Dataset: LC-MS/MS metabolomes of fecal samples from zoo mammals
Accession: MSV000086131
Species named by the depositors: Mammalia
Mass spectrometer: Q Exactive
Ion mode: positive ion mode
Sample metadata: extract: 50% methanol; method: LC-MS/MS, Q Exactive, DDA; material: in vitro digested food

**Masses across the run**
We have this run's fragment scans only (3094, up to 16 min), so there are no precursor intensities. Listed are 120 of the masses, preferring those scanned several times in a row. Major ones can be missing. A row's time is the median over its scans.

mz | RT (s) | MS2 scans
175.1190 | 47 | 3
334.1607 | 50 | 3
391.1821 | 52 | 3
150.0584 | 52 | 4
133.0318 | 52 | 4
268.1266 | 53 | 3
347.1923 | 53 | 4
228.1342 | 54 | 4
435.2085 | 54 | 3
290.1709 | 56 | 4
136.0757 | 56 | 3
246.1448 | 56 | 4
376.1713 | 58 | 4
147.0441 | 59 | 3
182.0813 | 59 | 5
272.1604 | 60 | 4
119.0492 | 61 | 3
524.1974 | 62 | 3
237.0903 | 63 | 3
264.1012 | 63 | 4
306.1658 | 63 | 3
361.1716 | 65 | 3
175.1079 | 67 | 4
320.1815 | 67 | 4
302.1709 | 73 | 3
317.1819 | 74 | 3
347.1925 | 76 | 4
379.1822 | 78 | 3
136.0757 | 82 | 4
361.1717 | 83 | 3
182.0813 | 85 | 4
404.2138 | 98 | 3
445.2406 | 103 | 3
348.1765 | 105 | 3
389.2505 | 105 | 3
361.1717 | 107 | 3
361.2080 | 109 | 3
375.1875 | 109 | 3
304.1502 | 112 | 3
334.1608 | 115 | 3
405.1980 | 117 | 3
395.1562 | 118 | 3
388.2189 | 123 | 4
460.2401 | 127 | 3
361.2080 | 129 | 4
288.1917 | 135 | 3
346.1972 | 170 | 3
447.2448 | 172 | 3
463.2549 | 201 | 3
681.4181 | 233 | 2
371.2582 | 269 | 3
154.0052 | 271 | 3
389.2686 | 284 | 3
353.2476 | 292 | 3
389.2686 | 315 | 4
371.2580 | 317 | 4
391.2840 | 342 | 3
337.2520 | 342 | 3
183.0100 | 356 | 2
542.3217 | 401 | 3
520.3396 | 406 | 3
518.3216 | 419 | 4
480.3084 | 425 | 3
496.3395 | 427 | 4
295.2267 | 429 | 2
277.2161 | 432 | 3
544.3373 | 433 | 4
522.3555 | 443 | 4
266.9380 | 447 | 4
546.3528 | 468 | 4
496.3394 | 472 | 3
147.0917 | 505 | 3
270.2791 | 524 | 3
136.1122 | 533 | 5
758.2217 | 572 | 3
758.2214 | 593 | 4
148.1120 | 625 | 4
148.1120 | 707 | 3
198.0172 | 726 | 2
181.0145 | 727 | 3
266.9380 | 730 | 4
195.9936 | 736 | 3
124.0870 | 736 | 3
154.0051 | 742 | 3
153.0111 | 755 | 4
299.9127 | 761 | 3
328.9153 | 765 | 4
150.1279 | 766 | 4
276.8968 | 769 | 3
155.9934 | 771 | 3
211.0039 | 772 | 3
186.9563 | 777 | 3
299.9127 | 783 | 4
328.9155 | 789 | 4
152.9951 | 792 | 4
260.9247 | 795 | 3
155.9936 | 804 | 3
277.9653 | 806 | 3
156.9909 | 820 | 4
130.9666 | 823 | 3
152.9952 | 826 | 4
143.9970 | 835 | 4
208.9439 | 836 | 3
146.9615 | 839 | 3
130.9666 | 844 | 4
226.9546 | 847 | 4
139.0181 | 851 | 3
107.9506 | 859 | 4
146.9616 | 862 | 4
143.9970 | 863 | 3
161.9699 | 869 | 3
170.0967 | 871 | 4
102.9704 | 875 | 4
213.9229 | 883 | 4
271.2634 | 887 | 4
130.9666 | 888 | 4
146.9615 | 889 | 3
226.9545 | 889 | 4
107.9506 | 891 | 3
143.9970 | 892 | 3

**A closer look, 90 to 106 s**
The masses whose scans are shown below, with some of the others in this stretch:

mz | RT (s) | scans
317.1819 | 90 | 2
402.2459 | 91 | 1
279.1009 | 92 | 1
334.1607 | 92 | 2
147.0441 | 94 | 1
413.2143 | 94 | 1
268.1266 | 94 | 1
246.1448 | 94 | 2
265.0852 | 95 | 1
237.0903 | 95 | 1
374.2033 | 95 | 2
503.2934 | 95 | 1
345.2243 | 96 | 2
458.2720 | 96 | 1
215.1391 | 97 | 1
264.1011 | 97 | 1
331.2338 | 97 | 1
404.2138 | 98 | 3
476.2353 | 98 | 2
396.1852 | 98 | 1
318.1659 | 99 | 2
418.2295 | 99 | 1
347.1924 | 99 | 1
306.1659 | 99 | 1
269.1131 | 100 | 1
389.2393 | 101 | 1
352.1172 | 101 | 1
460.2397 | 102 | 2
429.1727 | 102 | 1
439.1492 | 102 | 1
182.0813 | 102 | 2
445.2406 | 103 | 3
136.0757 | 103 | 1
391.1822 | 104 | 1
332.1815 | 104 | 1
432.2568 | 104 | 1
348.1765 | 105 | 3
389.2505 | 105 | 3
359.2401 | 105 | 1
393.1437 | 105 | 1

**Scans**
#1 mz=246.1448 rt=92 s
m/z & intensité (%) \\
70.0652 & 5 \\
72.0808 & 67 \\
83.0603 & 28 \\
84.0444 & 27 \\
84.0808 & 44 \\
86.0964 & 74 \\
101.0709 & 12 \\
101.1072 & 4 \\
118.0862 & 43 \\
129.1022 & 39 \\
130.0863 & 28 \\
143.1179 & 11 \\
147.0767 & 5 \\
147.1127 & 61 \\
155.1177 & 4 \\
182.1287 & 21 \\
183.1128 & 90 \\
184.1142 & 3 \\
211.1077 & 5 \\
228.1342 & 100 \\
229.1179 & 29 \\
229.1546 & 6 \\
Ion C10H20N3O4+, likely [M+H]+ of C10H19N3O4; structure open. (p = 0.96). Class: Carboxylic acids and derivatives.
Peak assignments:
  229.1179: C10H17N2O4+ (NH3 lost)
  228.1342: C10H18N3O3+ (H2O lost)
  211.1077: C10H15N2O3+ (H2O + NH3 lost)
  183.1128: C9H15N2O2+ (CH5NO2 lost)
  182.1287: C9H16N3O+ (CH2O2 + H2O lost)
  147.1127: C6H15N2O2+ (C4H5NO2 lost)
  147.0767: C5H11N2O3+ (C5H9NO lost)
  143.1179: C7H15N2O+
  130.0863: C6H12NO2+
  129.1022: C6H13N2O+
  118.0862: C5H12NO2+
  101.0709: C4H9N2O+
  86.0964: C5H12N+
  84.0808: C5H10N+
  84.0444: C4H6NO+
  83.0603: C4H7N2+
  72.0808: C4H10N+
  70.0652: C4H8N+

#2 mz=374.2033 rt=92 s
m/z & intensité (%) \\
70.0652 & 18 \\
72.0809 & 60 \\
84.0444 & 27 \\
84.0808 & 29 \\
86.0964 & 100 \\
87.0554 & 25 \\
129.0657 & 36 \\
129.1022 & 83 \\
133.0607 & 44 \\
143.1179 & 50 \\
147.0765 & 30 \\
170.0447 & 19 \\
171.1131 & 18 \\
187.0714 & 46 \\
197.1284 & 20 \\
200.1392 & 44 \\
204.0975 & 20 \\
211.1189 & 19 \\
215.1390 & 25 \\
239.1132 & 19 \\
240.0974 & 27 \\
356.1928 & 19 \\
Ion C15H28N5O6+, likely [M+H]+ of C15H27N5O6; structure open. (p = 0.84).
Peak assignments:
  356.1928: C15H26N5O5+ (H2O lost)
  240.0974: C10H14N3O4+
  239.1132: C10H15N4O3+
  215.1390: C10H19N2O3+
  211.1189: C9H15N4O2+
  204.0975: C7H14N3O4+
  200.1392: C9H18N3O2+
  197.1284: C10H17N2O2+
  187.0714: C7H11N2O4+
  171.1131: C8H15N2O2+
  170.0447: C7H8NO4+
  147.0765: C5H11N2O3+
  143.1179: C7H15N2O+
  133.0607: C4H9N2O3+
  129.1022: C6H13N2O+
  129.0657: C5H9N2O2+
  87.0554: C3H7N2O+
  86.0964: C5H12N+
  84.0808: C5H10N+
  84.0444: C4H6NO+
  72.0809: C4H10N+
  70.0652: C4H8N+

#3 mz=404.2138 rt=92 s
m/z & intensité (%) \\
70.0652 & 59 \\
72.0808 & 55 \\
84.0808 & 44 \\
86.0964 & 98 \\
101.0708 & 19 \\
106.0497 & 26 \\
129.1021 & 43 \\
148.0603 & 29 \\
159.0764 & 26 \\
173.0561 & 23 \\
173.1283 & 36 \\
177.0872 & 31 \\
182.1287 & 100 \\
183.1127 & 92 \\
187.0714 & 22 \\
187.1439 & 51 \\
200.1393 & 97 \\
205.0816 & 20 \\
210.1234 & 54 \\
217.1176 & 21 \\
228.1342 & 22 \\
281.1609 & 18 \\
Ion C16H30N5O7+, likely [M+H]+ of C16H29N5O7; structure open. (p = 0.97).
Peak assignments:
  281.1609: C13H21N4O3+
  228.1342: C10H18N3O3+
  217.1176: C9H17N2O4+
  210.1234: C10H16N3O2+
  205.0816: C7H13N2O5+
  200.1393: C9H18N3O2+
  187.1439: C9H19N2O2+
  187.0714: C7H11N2O4+
  183.1127: C9H15N2O2+
  182.1287: C9H16N3O+
  177.0872: C6H13N2O4+
  173.1283: C8H17N2O2+
  173.0561: C6H9N2O4+
  159.0764: C6H11N2O3+
  148.0603: C5H10NO4+
  129.1021: C6H13N2O+
  106.0497: C3H8NO3+
  101.0708: C4H9N2O+
  86.0964: C5H12N+
  84.0808: C5H10N+
  72.0808: C4H10N+
  70.0652: C4H8N+
Ranked candidates for C16H29N5O7 [M+H]+:
  CC(NC(=O)C(NC(=O)C(N)CCC(N)=O)C(C)C)C(=O)NC(CO)C(=O)O (in silico) 0.13
  something else 0.87

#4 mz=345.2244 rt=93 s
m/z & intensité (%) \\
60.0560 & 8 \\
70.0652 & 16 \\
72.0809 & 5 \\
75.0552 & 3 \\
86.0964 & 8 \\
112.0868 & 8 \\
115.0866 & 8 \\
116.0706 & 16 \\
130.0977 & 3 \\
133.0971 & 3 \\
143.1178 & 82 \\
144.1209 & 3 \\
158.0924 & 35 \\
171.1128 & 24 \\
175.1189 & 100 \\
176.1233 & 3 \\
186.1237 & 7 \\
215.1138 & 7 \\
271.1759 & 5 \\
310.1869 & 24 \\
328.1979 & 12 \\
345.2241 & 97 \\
[M+H]+ of C14H28N6O4; a weak lead is Gly-Ile-Arg, CCC(C)C(NC(=O)CN)C(=O)NC(CCCN=C(N)N)C(=O)O or something close to it. (p = 0.51). Class: Polypeptides.
Peak assignments:
  345.2241: C14H29N6O4+ (precursor)
  328.1979: C14H26N5O4+ (NH3 lost)
  310.1869: C14H24N5O3+ (H2O + NH3 lost)
  271.1759: C12H23N4O3+ (C2H6N2O lost)
  215.1138: C8H15N4O3+
  186.1237: C8H16N3O2+
  175.1189: C6H15N4O2+
  171.1128: C8H15N2O2+
  158.0924: C6H12N3O2+
  143.1178: C7H15N2O+
  116.0706: C5H10NO2+
  115.0866: C5H11N2O+
  112.0868: C5H10N3+
  86.0964: C5H12N+
  72.0809: C4H10N+
  70.0652: C4H8N+

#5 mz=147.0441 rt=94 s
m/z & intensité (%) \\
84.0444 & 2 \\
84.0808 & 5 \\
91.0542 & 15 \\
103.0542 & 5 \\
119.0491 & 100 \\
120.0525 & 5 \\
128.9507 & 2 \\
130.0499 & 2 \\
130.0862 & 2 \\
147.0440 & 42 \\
The ion is C9H7O2+. May be an in-source fragment. (p = 1.00).
Peak assignments:
  147.0440: C9H7O2+ (precursor)
  119.0491: C8H7O+ (CO lost)
  103.0542: C8H7+ (CO2 lost)
  91.0542: C7H7+ (C2O2 lost)

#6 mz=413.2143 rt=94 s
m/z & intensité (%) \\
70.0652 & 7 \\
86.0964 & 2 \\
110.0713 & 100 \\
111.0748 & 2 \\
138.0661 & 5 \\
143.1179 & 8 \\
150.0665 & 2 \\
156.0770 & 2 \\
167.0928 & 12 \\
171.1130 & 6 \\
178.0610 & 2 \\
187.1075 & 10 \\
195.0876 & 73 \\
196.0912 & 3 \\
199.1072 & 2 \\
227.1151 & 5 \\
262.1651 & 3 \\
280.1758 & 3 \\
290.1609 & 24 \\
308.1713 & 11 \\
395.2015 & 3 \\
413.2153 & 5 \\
Ion C17H29N6O6+, likely [M+H]+ of C17H28N6O6; structure open. (p = 0.99). Class: Polypeptides.
Peak assignments:
  413.2153: C17H29N6O6+ (precursor)
  308.1713: C14H22N5O3+
  290.1609: C14H20N5O2+
  195.0876: C8H11N4O2+
  187.1075: C8H15N2O3+
  171.1130: C8H15N2O2+
  167.0928: C7H11N4O+
  143.1179: C7H15N2O+
  138.0661: C6H8N3O+
  110.0713: C5H8N3+
  70.0652: C4H8N+
Ranked candidates for C17H28N6O6 [M+H]+:
  CC(C)CC(NC(=O)CNC(=O)C(N)Cc1cnc[nH]1)C(=O)NC(CO)C(=O)O (in silico) 0.10
  CCC(C)C(NC(=O)CNC(=O)C(N)Cc1cnc[nH]1)C(=O)NC(CO)C(=O)O (in silico) 0.07
  something else 0.83

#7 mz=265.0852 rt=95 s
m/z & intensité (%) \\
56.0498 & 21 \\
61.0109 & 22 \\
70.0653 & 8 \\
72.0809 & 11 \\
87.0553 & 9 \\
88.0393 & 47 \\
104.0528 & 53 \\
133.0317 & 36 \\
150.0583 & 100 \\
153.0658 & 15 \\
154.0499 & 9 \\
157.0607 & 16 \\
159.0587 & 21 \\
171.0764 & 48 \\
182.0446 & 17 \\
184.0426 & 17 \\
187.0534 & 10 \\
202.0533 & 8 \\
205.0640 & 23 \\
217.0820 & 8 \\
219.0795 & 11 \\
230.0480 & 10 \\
Ion C9H17N2O5S+, likely [M+H]+ of C9H16N2O5S; structure open. (p = 1.00). Class: Carboxylic acids and derivatives.
Peak assignments:
  230.0480: C9H12NO4S+ (H2O + NH3 lost)
  219.0795: C8H15N2O3S+ (CH2O2 lost)
  217.0820: C8H13N2O5+ (CH4S lost)
  205.0640: C7H13N2O3S+ (C2H4O2 lost)
  202.0533: C8H12NO3S+ (CH5NO2 lost)
  187.0534: C7H11N2O2S+ (C2H6O3 lost)
  184.0426: C8H10NO2S+
  182.0446: C8H8NO4+
  171.0764: C7H11N2O3+ (C2H6O2S lost)
  159.0587: C6H11N2OS+
  157.0607: C6H9N2O3+
  154.0499: C7H8NO3+
  153.0658: C7H9N2O2+
  150.0583: C5H12NO2S+
  133.0317: C5H9O2S+
  104.0528: C4H10NS+
  88.0393: C3H6NO2+
  87.0553: C3H7N2O+
  72.0809: C4H10N+
  70.0653: C4H8N+
  61.0109: C2H5S+
  56.0498: C3H6N+
Ranked candidates for C9H16N2O5S [M+H]+:
  Asp-Met, CSCCC(NC(=O)C(N)CC(=O)O)C(=O)O 0.47
  something else 0.53

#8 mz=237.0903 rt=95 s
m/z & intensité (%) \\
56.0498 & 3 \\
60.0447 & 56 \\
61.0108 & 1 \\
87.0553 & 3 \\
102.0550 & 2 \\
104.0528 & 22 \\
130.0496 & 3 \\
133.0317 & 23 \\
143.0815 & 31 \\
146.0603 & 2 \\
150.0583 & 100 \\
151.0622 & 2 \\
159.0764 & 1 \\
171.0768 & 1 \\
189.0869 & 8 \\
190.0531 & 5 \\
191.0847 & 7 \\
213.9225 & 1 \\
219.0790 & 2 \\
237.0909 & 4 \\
[M+H]+ of C8H16N2O4S; a weak lead is Serylmethionine, CSCCC(NC(=O)C(N)CO)C(=O)O or something close to it. (p = 0.62). Class: Carboxylic acids and derivatives.
Peak assignments:
  237.0909: C8H17N2O4S+ (precursor)
  191.0847: C7H15N2O2S+ (CH2O2 lost)
  190.0531: C7H12NO3S+ (CH5NO lost)
  189.0869: C7H13N2O4+ (CH4S lost)
  150.0583: C5H12NO2S+ (C3H5NO2 lost)
  143.0815: C6H11N2O2+ (C2H6O2S lost)
  133.0317: C5H9O2S+
  104.0528: C4H10NS+
  60.0447: C2H6NO+

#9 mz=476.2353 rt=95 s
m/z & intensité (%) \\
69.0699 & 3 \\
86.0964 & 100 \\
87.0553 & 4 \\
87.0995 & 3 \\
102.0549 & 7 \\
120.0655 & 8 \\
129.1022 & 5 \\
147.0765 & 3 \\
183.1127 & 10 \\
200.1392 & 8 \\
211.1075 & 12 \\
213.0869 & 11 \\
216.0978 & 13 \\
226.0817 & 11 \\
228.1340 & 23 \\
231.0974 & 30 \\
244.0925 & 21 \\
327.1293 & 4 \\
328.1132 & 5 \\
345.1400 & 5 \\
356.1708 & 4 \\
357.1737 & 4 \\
Ion C19H34N5O9+, likely [M+H]+ of C19H33N5O9; structure open. (p = 1.00). Class: Polypeptides.
Peak assignments:
  345.1400: C13H21N4O7+
  328.1132: C13H18N3O7+
  327.1293: C13H19N4O6+
  244.0925: C9H14N3O5+
  231.0974: C9H15N2O5+
  228.1340: C10H18N3O3+
  226.0817: C9H12N3O4+
  216.0978: C8H14N3O4+
  213.0869: C9H13N2O4+
  211.1075: C10H15N2O3+
  200.1392: C9H18N3O2+
  183.1127: C9H15N2O2+
  129.1022: C6H13N2O+
  120.0655: C4H10NO3+
  102.0549: C4H8NO2+
  87.0553: C3H7N2O+
  86.0964: C5H12N+
Ranked candidates for C19H33N5O9 [M+H]+:
  CCC(C)C(N)C(=O)NC(CC(N)=O)C(=O)NC(CCC(=O)O)C(=O)NC(C(=O)O)C(C)O (in silico) 0.16
  something else 0.84

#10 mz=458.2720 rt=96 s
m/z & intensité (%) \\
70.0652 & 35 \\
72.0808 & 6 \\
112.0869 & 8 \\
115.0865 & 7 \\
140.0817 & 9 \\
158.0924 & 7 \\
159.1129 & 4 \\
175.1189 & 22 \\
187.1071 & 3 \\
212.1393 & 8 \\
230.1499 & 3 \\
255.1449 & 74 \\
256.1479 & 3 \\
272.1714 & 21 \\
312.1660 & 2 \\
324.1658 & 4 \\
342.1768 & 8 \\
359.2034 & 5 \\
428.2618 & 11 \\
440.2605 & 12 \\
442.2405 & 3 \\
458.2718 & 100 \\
Ion C19H36N7O6+, likely [M+H]+ of C19H35N7O6; structure open. (p = 0.99). Class: Polypeptides.
Peak assignments:
  458.2718: C19H36N7O6+ (precursor)
  442.2405: C18H32N7O6+ (CH4 lost)
  440.2605: C19H34N7O5+ (H2O lost)
  428.2618: C18H34N7O5+ (CH2O lost)
  359.2034: C14H27N6O5+ (C5H9NO lost)
  342.1768: C14H24N5O5+
  324.1658: C14H22N5O4+
  272.1714: C11H22N5O3+
  255.1449: C11H19N4O3+
  230.1499: C10H20N3O3+
  212.1393: C10H18N3O2+
  187.1071: C8H15N2O3+
  175.1189: C6H15N4O2+
  159.1129: C7H15N2O2+
  158.0924: C6H12N3O2+
  140.0817: C6H10N3O+
  115.0865: C5H11N2O+
  112.0869: C5H10N3+
  72.0808: C4H10N+
  70.0652: C4H8N+
Ranked candidates for C19H35N7O6 [M+H]+:
  CC(C)C(N)C(=O)NC(CO)C(=O)N1CCCC1C(=O)NC(CCCNC(=N)N)C(=O)O (in silico) 0.19
  something else 0.81

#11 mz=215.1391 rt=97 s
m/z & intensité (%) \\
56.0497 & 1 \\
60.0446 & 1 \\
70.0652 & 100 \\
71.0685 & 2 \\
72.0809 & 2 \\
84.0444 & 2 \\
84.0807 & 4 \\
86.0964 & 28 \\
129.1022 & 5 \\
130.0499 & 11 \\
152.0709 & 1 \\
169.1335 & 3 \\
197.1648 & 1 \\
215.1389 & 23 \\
Level 3: C10H18N2O3 | [M+H]+ | H-Pro-Val-OH or isomer | CC(C)C(NC(=O)C1CCCN1)C(=O)O. Belongs to Organic acids and derivatives > Carboxylic acids and derivatives.
Peak assignments:
  215.1389: C10H19N2O3+ (precursor)
  169.1335: C9H17N2O+ (CH2O2 lost)
  129.1022: C6H13N2O+ (C4H6O2 lost)
  86.0964: C5H12N+
  84.0807: C5H10N+
  84.0444: C4H6NO+
  72.0809: C4H10N+
  70.0652: C4H8N+
  60.0446: C2H6NO+

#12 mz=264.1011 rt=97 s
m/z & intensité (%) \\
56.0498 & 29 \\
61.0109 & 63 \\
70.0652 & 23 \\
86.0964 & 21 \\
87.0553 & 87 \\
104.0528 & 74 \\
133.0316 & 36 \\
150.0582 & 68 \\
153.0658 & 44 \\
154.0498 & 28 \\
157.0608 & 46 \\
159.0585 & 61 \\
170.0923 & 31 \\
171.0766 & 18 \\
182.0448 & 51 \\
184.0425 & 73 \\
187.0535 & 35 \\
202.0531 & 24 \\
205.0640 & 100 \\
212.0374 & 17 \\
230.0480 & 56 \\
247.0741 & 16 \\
Ion C9H18N3O4S+, likely [M+H]+ of C9H17N3O4S; structure open. (p = 1.00). Class: Carboxylic acids and derivatives.
Peak assignments:
  247.0741: C9H15N2O4S+ (NH3 lost)
  205.0640: C7H13N2O3S+ (C2H5NO lost)
  202.0531: C8H12NO3S+ (CH6N2O lost)
  187.0535: C7H11N2O2S+ (C2H7NO2 lost)
  184.0425: C8H10NO2S+
  171.0766: C7H11N2O3+ (C2H7NOS lost)
  170.0923: C7H12N3O2+ (C2H6O2S lost)
  159.0585: C6H11N2OS+
  157.0608: C6H9N2O3+
  154.0498: C7H8NO3+
  153.0658: C7H9N2O2+
  150.0582: C5H12NO2S+
  133.0316: C5H9O2S+
  104.0528: C4H10NS+
  87.0553: C3H7N2O+
  86.0964: C5H12N+
  70.0652: C4H8N+
  61.0109: C2H5S+
  56.0498: C3H6N+
Ranked candidates for C9H17N3O4S [M+H]+:
  Asn-Met, CSCCC(NC(=O)C(N)CC(N)=O)C(=O)O 0.47
  something else 0.53

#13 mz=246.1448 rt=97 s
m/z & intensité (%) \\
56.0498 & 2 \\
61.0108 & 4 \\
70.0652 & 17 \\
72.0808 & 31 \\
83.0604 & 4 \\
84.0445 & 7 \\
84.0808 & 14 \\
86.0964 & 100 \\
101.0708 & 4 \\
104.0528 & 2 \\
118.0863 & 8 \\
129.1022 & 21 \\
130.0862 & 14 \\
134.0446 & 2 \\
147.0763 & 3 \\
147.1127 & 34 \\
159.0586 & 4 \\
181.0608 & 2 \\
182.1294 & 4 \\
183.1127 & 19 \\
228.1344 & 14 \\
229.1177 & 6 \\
The ion is C10H20N3O4+. (p = 1.00). Class: Carboxylic acids and derivatives. May be an in-source fragment.
Peak assignments:
  229.1177: C10H17N2O4+ (NH3 lost)
  228.1344: C10H18N3O3+ (H2O lost)
  183.1127: C9H15N2O2+ (CH5NO2 lost)
  182.1294: C9H16N3O+ (CH2O2 + H2O lost)
  147.1127: C6H15N2O2+ (C4H5NO2 lost)
  130.0862: C6H12NO2+
  129.1022: C6H13N2O+
  118.0863: C5H12NO2+
  86.0964: C5H12N+
  84.0808: C5H10N+
  84.0445: C4H6NO+
  83.0604: C4H7N2+
  72.0808: C4H10N+
  70.0652: C4H8N+

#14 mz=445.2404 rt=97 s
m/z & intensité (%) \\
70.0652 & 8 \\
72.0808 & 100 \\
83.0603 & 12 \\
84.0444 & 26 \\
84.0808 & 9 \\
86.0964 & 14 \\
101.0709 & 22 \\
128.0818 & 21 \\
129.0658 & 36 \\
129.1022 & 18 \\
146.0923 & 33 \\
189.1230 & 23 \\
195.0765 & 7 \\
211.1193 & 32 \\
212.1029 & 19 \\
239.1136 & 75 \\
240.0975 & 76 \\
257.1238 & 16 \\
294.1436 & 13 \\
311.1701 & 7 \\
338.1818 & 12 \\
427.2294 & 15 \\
Ion C18H33N6O7+, likely [M+H]+ of C18H32N6O7; structure open. (p = 0.99).
Peak assignments:
  427.2294: C18H31N6O6+ (H2O lost)
  338.1818: C15H24N5O4+
  294.1436: C12H18N6O3+•
  257.1238: C10H17N4O4+
  240.0975: C10H14N3O4+
  239.1136: C10H15N4O3+
  212.1029: C9H14N3O3+
  211.1193: C9H15N4O2+
  195.0765: C9H11N2O3+
  189.1230: C8H17N2O3+
  146.0923: C5H12N3O2+
  129.1022: C6H13N2O+
  129.0658: C5H9N2O2+
  128.0818: C5H10N3O+
  101.0709: C4H9N2O+
  86.0964: C5H12N+
  84.0808: C5H10N+
  84.0444: C4H6NO+
  83.0603: C4H7N2+
  72.0808: C4H10N+
  70.0652: C4H8N+
Ranked candidates for C18H32N6O7 [M+H]+:
  CC(NC(=O)C(NC(=O)C(CCC(N)=O)NC(=O)C(N)CCC(N)=O)C(C)C)C(=O)O (in silico) 0.21
  something else 0.79

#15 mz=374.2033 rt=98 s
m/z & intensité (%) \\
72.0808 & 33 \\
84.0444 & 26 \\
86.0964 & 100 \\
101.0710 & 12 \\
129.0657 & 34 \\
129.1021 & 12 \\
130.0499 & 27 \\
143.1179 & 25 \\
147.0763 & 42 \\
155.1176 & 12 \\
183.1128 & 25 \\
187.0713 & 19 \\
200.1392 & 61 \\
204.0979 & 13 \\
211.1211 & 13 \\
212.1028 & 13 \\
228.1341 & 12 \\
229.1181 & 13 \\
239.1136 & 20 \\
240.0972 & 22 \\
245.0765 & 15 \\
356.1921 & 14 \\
Ion C15H28N5O6+, likely [M+H]+ of C15H27N5O6; structure open. (p = 0.95). Class: Polypeptides.
Peak assignments:
  356.1921: C15H26N5O5+ (H2O lost)
  245.0765: C9H13N2O6+
  240.0972: C10H14N3O4+
  239.1136: C10H15N4O3+
  229.1181: C10H17N2O4+
  228.1341: C10H18N3O3+
  212.1028: C9H14N3O3+
  211.1211: C11H17NO3+•
  204.0979: C7H14N3O4+
  200.1392: C9H18N3O2+
  187.0713: C7H11N2O4+
  183.1128: C9H15N2O2+
  155.1176: C8H15N2O+
  147.0763: C5H11N2O3+
  143.1179: C7H15N2O+
  130.0499: C5H8NO3+
  129.1021: C6H13N2O+
  129.0657: C5H9N2O2+
  101.0710: C4H9N2O+
  86.0964: C5H12N+
  84.0444: C4H6NO+
  72.0808: C4H10N+

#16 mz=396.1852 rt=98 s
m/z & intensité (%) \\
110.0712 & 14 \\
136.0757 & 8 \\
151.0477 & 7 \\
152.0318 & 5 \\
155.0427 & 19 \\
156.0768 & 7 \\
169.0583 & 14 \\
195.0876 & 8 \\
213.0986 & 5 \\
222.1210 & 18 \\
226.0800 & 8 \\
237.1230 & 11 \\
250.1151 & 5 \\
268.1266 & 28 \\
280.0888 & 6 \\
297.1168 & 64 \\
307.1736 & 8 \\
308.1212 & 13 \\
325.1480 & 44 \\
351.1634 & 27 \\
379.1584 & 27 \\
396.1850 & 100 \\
Comes out with scan 2, and the two masses fit one molecule, C15H27N5O6, as [M+H]+ there and [M+Na]+ here. That would make the ion C15H27N5NaO6+.
Peak assignments:
  396.1850: C15H27N5NaO6+ (precursor)
  379.1584: C15H24N4NaO6+ (NH3 lost)
  351.1634: C14H24N4NaO5+ (CH3NO lost)
  325.1480: C12H22N4NaO5+ (C3H5NO lost)
  308.1212: C12H19N3NaO5+ (C3H8N2O lost)
  307.1736: C13H24N4NaO3+ (C2H3NO3 lost)
  297.1168: C10H18N4NaO5+ (C5H9NO lost)
  268.1266: C10H19N3NaO4+
  250.1151: C7H16N5O5+
  237.1230: C12H17N2O3+
  226.0800: C7H13N3NaO4+
  222.1210: C9H17N3NaO2+
  213.0986: C8H13N4O3+
  195.0876: C8H11N4O2+
  169.0583: C5H10N2NaO3+
  156.0768: C6H10N3O2+
  155.0427: C4H8N2NaO3+
  152.0318: C5H7NNaO3+
  151.0477: C5H8N2NaO2+
  136.0757: C8H10NO+
  110.0712: C5H8N3+

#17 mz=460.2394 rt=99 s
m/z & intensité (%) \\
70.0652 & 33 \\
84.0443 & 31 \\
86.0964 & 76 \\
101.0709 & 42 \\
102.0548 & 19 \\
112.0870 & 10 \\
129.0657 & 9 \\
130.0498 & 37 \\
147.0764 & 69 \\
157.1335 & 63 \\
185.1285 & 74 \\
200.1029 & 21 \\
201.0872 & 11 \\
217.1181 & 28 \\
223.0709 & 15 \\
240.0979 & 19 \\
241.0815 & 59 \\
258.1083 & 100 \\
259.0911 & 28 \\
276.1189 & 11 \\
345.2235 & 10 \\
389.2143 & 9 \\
Ion C19H34N5O8+, likely [M+H]+ of C19H33N5O8; structure open. (p = 0.99).
Peak assignments:
  276.1189: C10H18N3O6+
  259.0911: C8H13N5O5+•
  258.1083: C10H16N3O5+
  241.0815: C10H13N2O5+
  240.0979: C10H14N3O4+
  223.0709: C10H11N2O4+
  217.1181: C9H17N2O4+
  201.0872: C8H13N2O4+
  200.1029: C8H14N3O3+
  185.1285: C9H17N2O2+
  157.1335: C8H17N2O+
  147.0764: C5H11N2O3+
  130.0498: C5H8NO3+
  129.0657: C5H9N2O2+
  112.0870: C5H10N3+
  102.0548: C4H8NO2+
  101.0709: C4H9N2O+
  86.0964: C5H12N+
  84.0443: C4H6NO+
  70.0652: C4H8N+

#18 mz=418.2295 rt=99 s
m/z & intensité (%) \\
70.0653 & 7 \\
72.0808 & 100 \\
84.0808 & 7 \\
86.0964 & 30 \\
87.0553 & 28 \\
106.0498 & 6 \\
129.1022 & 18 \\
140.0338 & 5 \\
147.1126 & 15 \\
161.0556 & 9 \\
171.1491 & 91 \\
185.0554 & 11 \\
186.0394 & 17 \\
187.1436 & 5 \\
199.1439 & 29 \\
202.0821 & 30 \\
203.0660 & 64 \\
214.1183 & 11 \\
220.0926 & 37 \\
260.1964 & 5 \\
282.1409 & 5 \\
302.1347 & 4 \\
Ion C17H32N5O7+, likely [M+H]+ of C17H31N5O7; structure open. (p = 0.99). Class: Polypeptides.
Peak assignments:
  302.1347: C12H20N3O6+
  282.1409: C8H20N5O6+
  260.1964: C12H26N3O3+
  220.0926: C7H14N3O5+
  214.1183: C9H16N3O3+
  203.0660: C7H11N2O5+
  202.0821: C7H12N3O4+
  199.1439: C10H19N2O2+
  187.1436: C9H19N2O2+
  186.0394: C7H8NO5+
  185.0554: C7H9N2O4+
  171.1491: C9H19N2O+
  161.0556: C5H9N2O4+
  147.1126: C6H15N2O2+
  140.0338: C6H6NO3+
  129.1022: C6H13N2O+
  106.0498: C3H8NO3+
  87.0553: C3H7N2O+
  86.0964: C5H12N+
  84.0808: C5H10N+
  72.0808: C4H10N+
  70.0653: C4H8N+
Ranked candidates for C17H31N5O7 [M+H]+:
  CC(C)C(N)C(=O)NC(C(=O)NC(CC(N)=O)C(=O)NC(CO)C(=O)O)C(C)C (in silico) 0.20
  something else 0.80

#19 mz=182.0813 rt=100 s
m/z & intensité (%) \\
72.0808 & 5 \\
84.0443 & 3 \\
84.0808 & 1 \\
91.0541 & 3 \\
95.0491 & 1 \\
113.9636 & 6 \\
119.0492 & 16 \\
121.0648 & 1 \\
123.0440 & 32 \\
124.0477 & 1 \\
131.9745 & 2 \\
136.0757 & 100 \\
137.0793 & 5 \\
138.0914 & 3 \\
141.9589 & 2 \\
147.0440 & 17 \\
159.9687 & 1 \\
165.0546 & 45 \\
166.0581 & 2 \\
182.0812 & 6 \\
Level 2: Tyrosine | C9H11NO3 | [M+H]+ | c1cc(O)ccc1CC(N)C(=O)O.
Peak assignments:
  182.0812: C9H12NO3+ (precursor)
  165.0546: C9H9O3+ (NH3 lost)
  147.0440: C9H7O2+ (H2O + NH3 lost)
  136.0757: C8H10NO+ (CH2O2 lost)
  123.0440: C7H7O2+ (C2H5NO lost)
  121.0648: C8H9O+ (CH3NO2 lost)
  119.0492: C8H7O+ (CH5NO2 lost)
  95.0491: C6H7O+ (C3H5NO2 lost)
  91.0541: C7H7+ (C2H5NO3 lost)

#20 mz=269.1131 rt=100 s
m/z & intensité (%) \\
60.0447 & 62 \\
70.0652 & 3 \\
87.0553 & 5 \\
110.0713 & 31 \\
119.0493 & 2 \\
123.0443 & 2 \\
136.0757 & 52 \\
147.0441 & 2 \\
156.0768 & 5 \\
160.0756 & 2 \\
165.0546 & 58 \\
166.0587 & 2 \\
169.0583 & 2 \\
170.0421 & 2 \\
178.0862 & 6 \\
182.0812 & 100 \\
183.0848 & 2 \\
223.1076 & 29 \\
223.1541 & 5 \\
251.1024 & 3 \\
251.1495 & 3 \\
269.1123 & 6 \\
[M+H]+, C12H16N2O5, NC(CO)C(=O)NC(Cc1ccc(O)cc1)C(=O)O, Ser-Tyr [level 2]. (Organic acids and derivatives > Carboxylic acids and derivatives).
Peak assignments:
  269.1123: C12H17N2O5+ (precursor)
  251.1024: C12H15N2O4+ (H2O lost)
  223.1076: C11H15N2O3+ (CH2O2 lost)
  182.0812: C9H12NO3+ from *NC(Cc1ccc(O)cc1)C(=O)O
  178.0862: C10H12NO2+ (C2H5NO3 lost)
  165.0546: C9H9O3+ from *C(Cc1ccc(O)cc1)C(=O)O
  160.0756: C10H10NO+
  147.0441: C9H7O2+
  136.0757: C8H10NO+ tyrosine immonium
  123.0443: C7H7O2+
  119.0493: C8H7O+
  87.0553: C3H7N2O+
  60.0447: C2H6NO+

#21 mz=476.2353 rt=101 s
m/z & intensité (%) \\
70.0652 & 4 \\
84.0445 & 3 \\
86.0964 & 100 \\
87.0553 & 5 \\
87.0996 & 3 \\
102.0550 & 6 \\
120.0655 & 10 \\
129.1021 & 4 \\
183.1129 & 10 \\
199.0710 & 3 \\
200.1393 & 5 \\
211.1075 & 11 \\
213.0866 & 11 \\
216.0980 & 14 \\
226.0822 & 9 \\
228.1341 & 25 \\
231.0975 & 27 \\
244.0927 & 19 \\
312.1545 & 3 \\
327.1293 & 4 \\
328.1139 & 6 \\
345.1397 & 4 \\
Ion C19H34N5O9+, likely [M+H]+ of C19H33N5O9; structure open. (p = 1.00).
Peak assignments:
  345.1397: C13H21N4O7+
  328.1139: C13H18N3O7+
  244.0927: C9H14N3O5+
  231.0975: C9H15N2O5+
  228.1341: C10H18N3O3+
  226.0822: C9H12N3O4+
  216.0980: C8H14N3O4+
  213.0866: C9H13N2O4+
  211.1075: C10H15N2O3+
  200.1393: C9H18N3O2+
  183.1129: C9H15N2O2+
  120.0655: C4H10NO3+
  102.0550: C4H8NO2+
  87.0553: C3H7N2O+
  86.0964: C5H12N+
  70.0652: C4H8N+
Ranked candidates for C19H33N5O9 [M+H]+:
  CCC(C)C(N)C(=O)NC(CC(N)=O)C(=O)NC(CCC(=O)O)C(=O)NC(C(=O)O)C(C)O (in silico) 0.16
  something else 0.84

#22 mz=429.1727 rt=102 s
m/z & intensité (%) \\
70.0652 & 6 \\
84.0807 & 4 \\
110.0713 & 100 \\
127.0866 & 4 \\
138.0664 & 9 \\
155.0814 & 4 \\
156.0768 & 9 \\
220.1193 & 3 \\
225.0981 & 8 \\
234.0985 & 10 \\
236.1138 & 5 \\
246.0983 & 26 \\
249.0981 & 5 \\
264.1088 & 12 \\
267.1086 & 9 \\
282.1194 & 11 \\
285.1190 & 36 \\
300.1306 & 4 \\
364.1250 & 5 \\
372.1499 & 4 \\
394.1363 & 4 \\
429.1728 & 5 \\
Ion C16H25N6O8+, likely [M+H]+ of C16H24N6O8; structure open. (p = 1.00). Class: Polypeptides.
Peak assignments:
  429.1728: C16H25N6O8+ (precursor)
  364.1250: C15H18N5O6+
  285.1190: C11H17N4O5+
  282.1194: C11H16N5O4+
  267.1086: C11H15N4O4+
  264.1088: C11H14N5O3+
  249.0981: C11H13N4O3+
  246.0983: C11H12N5O2+
  236.1138: C10H14N5O2+
  234.0985: C10H12N5O2+
  225.0981: C9H13N4O3+
  156.0768: C6H10N3O2+
  155.0814: C7H11N2O2+
  138.0664: C6H8N3O+
  110.0713: C5H8N3+
  70.0652: C4H8N+
Ranked candidates for C16H24N6O8 [M+H]+:
  NCC(=O)NC(CO)C(=O)NC(Cc1cnc[nH]1)C(=O)NC(CCC(=O)O)C(=O)O (in silico) 0.24
  something else 0.76

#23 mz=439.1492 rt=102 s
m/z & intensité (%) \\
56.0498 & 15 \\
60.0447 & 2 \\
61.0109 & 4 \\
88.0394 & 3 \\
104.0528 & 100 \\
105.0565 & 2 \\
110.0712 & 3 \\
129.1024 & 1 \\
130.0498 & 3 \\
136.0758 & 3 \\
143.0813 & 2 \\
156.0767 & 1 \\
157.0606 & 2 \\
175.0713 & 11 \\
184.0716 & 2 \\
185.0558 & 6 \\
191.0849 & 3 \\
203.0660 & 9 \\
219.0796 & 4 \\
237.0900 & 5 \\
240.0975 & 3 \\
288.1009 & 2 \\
Ion C15H27N4O9S+, likely [M+H]+ of C15H26N4O9S; structure open. (p = 0.99). Class: Polypeptides.
Peak assignments:
  237.0900: C8H17N2O4S+
  203.0660: C7H11N2O5+
  185.0558: C7H9N2O4+
  175.0713: C6H11N2O4+
  104.0528: C4H10NS+
  56.0498: C3H6N+
Ranked candidates for C15H26N4O9S [M+H]+:
  CSCCC(NC(=O)C(CO)NC(=O)C(N)CC(=O)O)C(=O)NC(CO)C(=O)O (in silico) 0.04
  CSCCC(N)C(=O)NC(CO)C(=O)NC(CC(=O)O)C(=O)NC(CO)C(=O)O (in silico) 0.04
  CSCCC(NC(=O)C(CC(=O)O)NC(=O)C(N)CO)C(=O)NC(CO)C(=O)O (in silico) 0.03
  something else 0.89

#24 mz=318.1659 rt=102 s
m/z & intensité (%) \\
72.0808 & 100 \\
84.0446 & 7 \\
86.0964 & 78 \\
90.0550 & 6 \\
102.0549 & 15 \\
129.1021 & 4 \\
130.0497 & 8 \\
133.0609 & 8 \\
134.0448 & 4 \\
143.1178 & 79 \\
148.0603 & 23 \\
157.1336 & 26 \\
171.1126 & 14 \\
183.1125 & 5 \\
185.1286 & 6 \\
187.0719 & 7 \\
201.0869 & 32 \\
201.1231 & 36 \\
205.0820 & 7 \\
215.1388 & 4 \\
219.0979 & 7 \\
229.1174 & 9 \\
Ion C13H24N3O6+, likely [M+H]+ of C13H23N3O6; structure open. (p = 1.00). Class: Polypeptides.
Peak assignments:
  229.1174: C10H17N2O4+ (C3H7NO2 lost)
  219.0979: C8H15N2O5+ (C5H9NO lost)
  205.0820: C7H13N2O5+
  201.1231: C9H17N2O3+
  201.0869: C8H13N2O4+
  187.0719: C7H11N2O4+
  185.1286: C9H17N2O2+
  183.1125: C9H15N2O2+
  171.1126: C8H15N2O2+
  157.1336: C8H17N2O+
  148.0603: C5H10NO4+
  143.1178: C7H15N2O+
  134.0448: C4H8NO4+
  133.0609: C4H9N2O3+
  130.0497: C5H8NO3+
  129.1021: C6H13N2O+
  102.0549: C4H8NO2+
  90.0550: C3H8NO2+
  86.0964: C5H12N+
  84.0446: C4H6NO+
  72.0808: C4H10N+
Ranked candidates for C13H23N3O6 [M+H]+:
  Val-Ala-Glu, CC(NC(=O)C(N)C(C)C)C(=O)NC(CCC(=O)O)C(=O)O 0.18
  something else 0.82

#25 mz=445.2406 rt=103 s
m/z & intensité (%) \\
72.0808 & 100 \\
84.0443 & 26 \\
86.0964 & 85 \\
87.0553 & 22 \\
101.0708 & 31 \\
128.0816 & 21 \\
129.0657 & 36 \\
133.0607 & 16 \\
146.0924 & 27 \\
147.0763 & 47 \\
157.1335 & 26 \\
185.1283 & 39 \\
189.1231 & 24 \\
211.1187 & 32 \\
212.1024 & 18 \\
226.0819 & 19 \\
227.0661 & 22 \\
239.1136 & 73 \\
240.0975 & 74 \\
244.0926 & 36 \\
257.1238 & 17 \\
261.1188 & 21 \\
Ion C18H33N6O7+, likely [M+H]+ of C18H32N6O7; structure open. (p = 0.96).
Peak assignments:
  261.1188: C9H17N4O5+
  257.1238: C10H17N4O4+
  244.0926: C9H14N3O5+
  240.0975: C10H14N3O4+
  239.1136: C10H15N4O3+
  227.0661: C9H11N2O5+
  226.0819: C9H12N3O4+
  212.1024: C9H14N3O3+
  211.1187: C9H15N4O2+
  189.1231: C8H17N2O3+
  185.1283: C9H17N2O2+
  157.1335: C8H17N2O+
  147.0763: C5H11N2O3+
  146.0924: C5H12N3O2+
  133.0607: C4H9N2O3+
  129.0657: C5H9N2O2+
  128.0816: C5H10N3O+
  101.0708: C4H9N2O+
  87.0553: C3H7N2O+
  86.0964: C5H12N+
  84.0443: C4H6NO+
  72.0808: C4H10N+
Ranked candidates for C18H32N6O7 [M+H]+:
  CC(NC(=O)C(NC(=O)C(CCC(N)=O)NC(=O)C(N)CCC(N)=O)C(C)C)C(=O)O (in silico) 0.21
  something else 0.79

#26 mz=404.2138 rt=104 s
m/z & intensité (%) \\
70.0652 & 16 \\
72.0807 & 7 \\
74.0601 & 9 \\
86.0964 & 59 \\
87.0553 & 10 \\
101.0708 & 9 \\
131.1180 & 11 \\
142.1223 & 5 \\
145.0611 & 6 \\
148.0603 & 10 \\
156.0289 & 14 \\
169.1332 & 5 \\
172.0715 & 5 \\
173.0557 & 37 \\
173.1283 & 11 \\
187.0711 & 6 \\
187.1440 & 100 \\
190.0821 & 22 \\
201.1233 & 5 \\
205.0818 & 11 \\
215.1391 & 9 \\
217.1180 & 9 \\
Ion C16H30N5O7+, likely [M+H]+ of C16H29N5O7; structure open. (p = 0.96). Class: Polypeptides.
Peak assignments:
  217.1180: C9H17N2O4+
  215.1391: C10H19N2O3+
  205.0818: C7H13N2O5+
  201.1233: C9H17N2O3+
  190.0821: C6H12N3O4+
  187.1440: C9H19N2O2+
  187.0711: C7H11N2O4+
  173.1283: C8H17N2O2+
  173.0557: C6H9N2O4+
  172.0715: C6H10N3O3+
  169.1332: C9H17N2O+
  156.0289: C6H6NO4+
  148.0603: C5H10NO4+
  145.0611: C5H9N2O3+
  142.1223: C8H16NO+
  131.1180: C6H15N2O+
  101.0708: C4H9N2O+
  87.0553: C3H7N2O+
  86.0964: C5H12N+
  74.0601: C3H8NO+
  72.0807: C4H10N+
  70.0652: C4H8N+
Ranked candidates for C16H29N5O7 [M+H]+:
  CC(C)CC(NC(=O)C(N)C(C)O)C(=O)NC(CC(N)=O)C(=O)NCC(=O)O (in silico) 0.08
  CCC(C)C(NC(=O)C(N)C(C)O)C(=O)NC(CC(N)=O)C(=O)NCC(=O)O (in silico) 0.04
  something else 0.88

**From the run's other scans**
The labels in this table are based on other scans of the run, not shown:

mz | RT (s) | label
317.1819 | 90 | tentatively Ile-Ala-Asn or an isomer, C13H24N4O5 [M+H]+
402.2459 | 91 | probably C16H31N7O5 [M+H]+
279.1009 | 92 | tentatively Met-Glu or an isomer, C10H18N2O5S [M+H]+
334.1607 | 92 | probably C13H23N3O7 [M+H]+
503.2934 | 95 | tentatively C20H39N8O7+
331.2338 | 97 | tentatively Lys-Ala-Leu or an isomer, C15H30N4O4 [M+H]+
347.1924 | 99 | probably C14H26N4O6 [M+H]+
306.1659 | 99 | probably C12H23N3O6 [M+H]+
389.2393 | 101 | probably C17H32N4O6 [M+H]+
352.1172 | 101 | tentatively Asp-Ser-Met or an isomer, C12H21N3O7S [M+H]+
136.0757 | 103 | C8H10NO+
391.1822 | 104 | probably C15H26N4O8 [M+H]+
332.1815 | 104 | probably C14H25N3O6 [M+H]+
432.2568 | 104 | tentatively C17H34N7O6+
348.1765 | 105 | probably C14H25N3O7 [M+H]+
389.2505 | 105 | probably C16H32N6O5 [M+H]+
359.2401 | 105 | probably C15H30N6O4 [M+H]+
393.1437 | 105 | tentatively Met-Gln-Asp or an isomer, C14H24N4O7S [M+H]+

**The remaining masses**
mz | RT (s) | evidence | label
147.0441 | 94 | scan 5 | C9H7O2+
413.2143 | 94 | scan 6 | probably C17H28N6O6 [M+H]+
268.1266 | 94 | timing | probably [M+Na]+ of the molecule that gives 246.1448 (C10H19N3O4)
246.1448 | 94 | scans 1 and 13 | probably C10H19N3O4 [M+H]+
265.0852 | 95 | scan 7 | probably C9H16N2O5S [M+H]+
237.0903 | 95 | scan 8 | tentatively Serylmethionine or an isomer, C8H16N2O4S [M+H]+
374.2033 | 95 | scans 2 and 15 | probably C15H27N5O6 [M+H]+
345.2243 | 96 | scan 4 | tentatively Gly-Ile-Arg or an isomer, C14H28N6O4 [M+H]+
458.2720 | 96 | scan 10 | probably C19H35N7O6 [M+H]+
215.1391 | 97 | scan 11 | tentatively H-Pro-Val-OH or an isomer, C10H18N2O3 [M+H]+
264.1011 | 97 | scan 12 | probably C9H17N3O4S [M+H]+
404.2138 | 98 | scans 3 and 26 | probably C16H29N5O7 [M+H]+
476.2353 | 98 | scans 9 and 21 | probably C19H33N5O9 [M+H]+
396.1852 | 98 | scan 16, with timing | probably [M+Na]+ of the molecule that gives 374.2033 (C15H27N5O6)
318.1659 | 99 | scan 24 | probably C13H23N3O6 [M+H]+
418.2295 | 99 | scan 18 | probably C17H31N5O7 [M+H]+
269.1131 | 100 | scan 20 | putatively Ser-Tyr, C12H16N2O5 [M+H]+
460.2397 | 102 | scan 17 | probably C19H33N5O8 [M+H]+
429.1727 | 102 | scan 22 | probably C16H24N6O8 [M+H]+
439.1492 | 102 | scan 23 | probably C15H26N4O9S [M+H]+
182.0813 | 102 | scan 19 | putatively Tyrosine, C9H11NO3 [M+H]+
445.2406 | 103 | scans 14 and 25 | probably C18H32N6O7 [M+H]+

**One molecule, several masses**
- At 94 s, 2 masses probably come from one molecule, C10H19N3O4: 246.1448 [M+H]+ and 268.1266 [M+Na]+.
- At 95 s, 2 masses probably come from one molecule, C15H27N5O6: 374.2033 [M+H]+ and 396.1852 [M+Na]+.